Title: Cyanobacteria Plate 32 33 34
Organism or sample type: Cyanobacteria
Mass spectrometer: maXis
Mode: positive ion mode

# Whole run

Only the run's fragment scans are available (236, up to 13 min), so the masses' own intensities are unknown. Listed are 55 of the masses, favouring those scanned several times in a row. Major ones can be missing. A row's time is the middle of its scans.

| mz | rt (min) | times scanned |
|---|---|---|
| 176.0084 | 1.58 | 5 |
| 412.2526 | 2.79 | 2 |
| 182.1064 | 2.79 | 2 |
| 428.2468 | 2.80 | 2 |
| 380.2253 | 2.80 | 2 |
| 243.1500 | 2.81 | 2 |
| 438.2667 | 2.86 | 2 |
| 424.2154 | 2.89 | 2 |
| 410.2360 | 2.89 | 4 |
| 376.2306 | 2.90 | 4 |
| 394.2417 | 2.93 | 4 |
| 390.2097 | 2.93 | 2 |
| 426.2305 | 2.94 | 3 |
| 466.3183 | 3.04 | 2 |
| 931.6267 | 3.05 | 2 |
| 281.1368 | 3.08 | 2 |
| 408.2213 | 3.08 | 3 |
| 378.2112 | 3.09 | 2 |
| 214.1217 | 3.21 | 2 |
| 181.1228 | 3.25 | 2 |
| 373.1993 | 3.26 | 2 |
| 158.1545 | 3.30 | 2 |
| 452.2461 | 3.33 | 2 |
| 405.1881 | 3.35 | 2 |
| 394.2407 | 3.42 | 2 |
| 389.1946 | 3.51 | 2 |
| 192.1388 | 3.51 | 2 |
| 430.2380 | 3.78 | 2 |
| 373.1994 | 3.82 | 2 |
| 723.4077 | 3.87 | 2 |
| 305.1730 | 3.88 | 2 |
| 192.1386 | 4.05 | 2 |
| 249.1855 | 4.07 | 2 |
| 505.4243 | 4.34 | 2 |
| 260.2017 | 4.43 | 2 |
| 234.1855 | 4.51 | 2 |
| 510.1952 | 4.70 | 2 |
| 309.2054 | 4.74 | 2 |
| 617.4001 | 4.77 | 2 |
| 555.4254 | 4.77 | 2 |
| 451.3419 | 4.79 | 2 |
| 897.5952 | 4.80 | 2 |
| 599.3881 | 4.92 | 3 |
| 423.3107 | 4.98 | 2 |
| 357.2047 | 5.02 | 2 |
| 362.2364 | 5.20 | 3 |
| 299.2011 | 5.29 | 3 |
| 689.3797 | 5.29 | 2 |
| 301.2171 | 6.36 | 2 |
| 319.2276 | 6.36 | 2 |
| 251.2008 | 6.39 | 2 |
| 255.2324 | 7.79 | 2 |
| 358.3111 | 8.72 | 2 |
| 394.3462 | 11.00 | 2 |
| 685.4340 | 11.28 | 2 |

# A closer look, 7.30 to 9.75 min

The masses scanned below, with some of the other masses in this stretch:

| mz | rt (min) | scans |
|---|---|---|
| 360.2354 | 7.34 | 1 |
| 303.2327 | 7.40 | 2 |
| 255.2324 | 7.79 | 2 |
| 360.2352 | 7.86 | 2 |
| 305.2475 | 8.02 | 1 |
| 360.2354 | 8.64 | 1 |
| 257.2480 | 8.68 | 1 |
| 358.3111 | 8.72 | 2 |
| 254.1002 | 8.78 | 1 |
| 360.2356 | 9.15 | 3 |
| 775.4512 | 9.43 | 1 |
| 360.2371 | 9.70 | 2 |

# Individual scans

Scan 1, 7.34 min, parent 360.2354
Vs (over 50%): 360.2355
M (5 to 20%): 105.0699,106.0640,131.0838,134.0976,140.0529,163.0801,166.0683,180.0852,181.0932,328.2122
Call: Best ion formula, uncertain: C22H34NOS+. This scan alone may not settle the call.

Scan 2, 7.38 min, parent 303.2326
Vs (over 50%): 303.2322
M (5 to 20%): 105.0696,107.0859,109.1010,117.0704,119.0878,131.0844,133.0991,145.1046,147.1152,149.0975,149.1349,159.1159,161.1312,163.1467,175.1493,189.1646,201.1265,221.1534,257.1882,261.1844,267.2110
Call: The ion is C20H31O2+.
Peak assignments: 105.0696 = C8H9+ | 107.0859 = C8H11+ | 109.1010 = C8H13+ | 117.0704 = C9H9+ | 131.0844 = C10H11+ | 159.1159 = C12H15+ | 189.1646 = C14H21+ | 201.1265 = C14H17O+ | 221.1534 = C14H21O2+ (loss of C6H10) | 257.1882 = C18H25O+ (loss of C2H6O) | 261.1844 = C17H25O2+ (loss of C3H6) | 267.2110 = C20H27+ (loss of 2 H2O) | 303.2322 = C20H31O2+ (precursor)

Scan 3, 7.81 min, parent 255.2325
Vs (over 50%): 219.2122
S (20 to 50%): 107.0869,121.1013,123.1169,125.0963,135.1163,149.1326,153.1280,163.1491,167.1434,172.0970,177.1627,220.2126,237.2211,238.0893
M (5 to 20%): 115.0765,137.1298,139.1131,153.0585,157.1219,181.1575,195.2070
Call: The ion is C16H31O2+. This scan alone may not settle the call.

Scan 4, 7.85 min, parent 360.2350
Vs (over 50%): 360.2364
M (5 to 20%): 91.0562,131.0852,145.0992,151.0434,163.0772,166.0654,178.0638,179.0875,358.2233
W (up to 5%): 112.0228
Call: Best ion formula, uncertain: C22H34NOS+. This scan alone may not settle the call.

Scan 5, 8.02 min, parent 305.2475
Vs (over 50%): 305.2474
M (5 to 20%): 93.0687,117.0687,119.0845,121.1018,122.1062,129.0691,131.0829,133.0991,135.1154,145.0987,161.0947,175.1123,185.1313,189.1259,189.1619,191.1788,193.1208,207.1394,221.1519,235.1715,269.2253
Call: The ion is C20H33O2+. This scan alone may not settle the call.

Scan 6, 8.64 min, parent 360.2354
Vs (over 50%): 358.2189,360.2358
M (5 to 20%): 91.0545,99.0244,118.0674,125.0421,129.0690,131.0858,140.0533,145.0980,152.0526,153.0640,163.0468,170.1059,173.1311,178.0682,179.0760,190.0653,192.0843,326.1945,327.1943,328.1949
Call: Best ion formula, uncertain: C22H34NOS+. This scan alone may not settle the call.

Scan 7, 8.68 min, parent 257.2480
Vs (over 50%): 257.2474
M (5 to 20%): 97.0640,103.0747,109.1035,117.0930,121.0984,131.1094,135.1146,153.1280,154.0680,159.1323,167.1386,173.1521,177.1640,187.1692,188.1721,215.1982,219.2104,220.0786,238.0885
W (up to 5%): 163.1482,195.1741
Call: C16H33O2+; most likely C16H32O2 as [M+H]+. No structure assigned.

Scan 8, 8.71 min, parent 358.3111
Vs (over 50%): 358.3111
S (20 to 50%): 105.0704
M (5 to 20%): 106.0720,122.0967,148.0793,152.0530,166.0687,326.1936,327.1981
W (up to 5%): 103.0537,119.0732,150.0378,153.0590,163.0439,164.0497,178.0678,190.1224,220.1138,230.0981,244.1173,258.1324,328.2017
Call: C24H40NO+; most likely C24H39NO as [M+H]+. No structure assigned. Likely class: Fatty Acyls.
Peak assignments: 103.0537 = C8H7+ | 105.0704 = C8H9+ | 122.0967 = C8H12N+ | 190.1224 = C12H16NO+ | 358.3111 = C24H40NO+ (precursor)

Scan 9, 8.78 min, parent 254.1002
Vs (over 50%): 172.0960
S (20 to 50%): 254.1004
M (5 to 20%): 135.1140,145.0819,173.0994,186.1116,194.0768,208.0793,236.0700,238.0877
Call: C10H17NNaO5+; most likely C10H17NO5 as [M+Na]+. No structure assigned. Likely class: Carboxylic acids and derivatives.
Peak assignments: 172.0960 = C8H14NO3+ (loss of C2H3NaO2) | 186.1116 = C9H16NO3+ (loss of CHNaO2) | 254.1004 = C10H17NNaO5+ (precursor)
Candidates for C10H17NO5 [M+Na]+, with the chance of each: 2-[acetyl(2-acetyloxyethyl)amino]ethyl acetate, CC(=O)OCCN(CCOC(C)=O)C(C)=O, p=0.42 | (2-acetamido-3-acetyloxybutyl) acetate, CC(=O)NC(COC(C)=O)C(C)OC(C)=O, p=0.04 | CC(=O)OCC(COC(C)=O)N(C)C(C)=O (in silico), p=0.03 | something else, p=0.51

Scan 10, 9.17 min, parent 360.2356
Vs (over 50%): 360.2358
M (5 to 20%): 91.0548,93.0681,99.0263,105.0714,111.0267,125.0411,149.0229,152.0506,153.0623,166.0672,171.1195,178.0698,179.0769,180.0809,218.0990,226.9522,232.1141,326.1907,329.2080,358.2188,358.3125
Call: C22H34NOS+; most likely C22H33NOS as [M+H]+. No structure assigned.

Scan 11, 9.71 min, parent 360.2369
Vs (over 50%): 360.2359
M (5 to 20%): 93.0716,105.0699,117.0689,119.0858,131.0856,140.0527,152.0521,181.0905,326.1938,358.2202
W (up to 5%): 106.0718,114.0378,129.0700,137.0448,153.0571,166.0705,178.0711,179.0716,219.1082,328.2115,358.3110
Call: C22H34NOS+; most likely C22H33NOS as [M+H]+. No structure assigned.
Peak assignments: 105.0699 = C8H9+ | 114.0378 = C5H8NS+ | 117.0689 = C9H9+ | 119.0858 = C9H11+ | 129.0700 = C10H9+ | 131.0856 = C10H11+ | 140.0527 = C7H10NS+ | 152.0521 = C8H10NS+ | 219.1082 = C13H17NS+• | 326.1938 = C21H28NS+ | 360.2359 = C22H34NOS+ (precursor)
Candidates for C22H33NOS [M+H]+, with the chance of each: Curacin D, C=CCC(CCC=CC=CCCC=CC1CSC(C2CC2C)=N1)OC, p=0.49 | C=CCC(CCC(C)=CC=CCCC=CC1CSC(C2CC2)=N1)OC, p=0.06 | C=CCC(O)CCC(C)=CC=CCCC=CC1CSC(C2CC2C)=N1, p=0.03 | something else, p=0.42

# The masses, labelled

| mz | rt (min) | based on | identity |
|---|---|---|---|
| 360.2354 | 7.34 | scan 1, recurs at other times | tentatively C22H34NOS+ (perhaps background, or a peak's tail) |
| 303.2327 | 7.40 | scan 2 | C20H31O2+ |
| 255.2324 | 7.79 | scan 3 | probably C16H31O2+ |
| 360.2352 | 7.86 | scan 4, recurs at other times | tentatively C22H34NOS+ (perhaps background, or a peak's tail) |
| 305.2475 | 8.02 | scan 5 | probably C20H33O2+ |
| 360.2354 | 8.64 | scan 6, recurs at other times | tentatively C22H34NOS+ (perhaps background, or a peak's tail) |
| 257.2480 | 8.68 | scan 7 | probably C16H32O2 [M+H]+ |
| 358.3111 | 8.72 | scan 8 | probably C24H39NO [M+H]+ |
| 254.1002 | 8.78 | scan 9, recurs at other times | probably C10H17NO5 [M+Na]+ (perhaps background, or a peak's tail) |
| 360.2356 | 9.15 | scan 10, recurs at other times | probably C22H33NOS [M+H]+ (perhaps background, or a peak's tail) |
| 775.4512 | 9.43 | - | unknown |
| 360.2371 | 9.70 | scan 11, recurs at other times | probably C22H33NOS [M+H]+ (perhaps background, or a peak's tail) |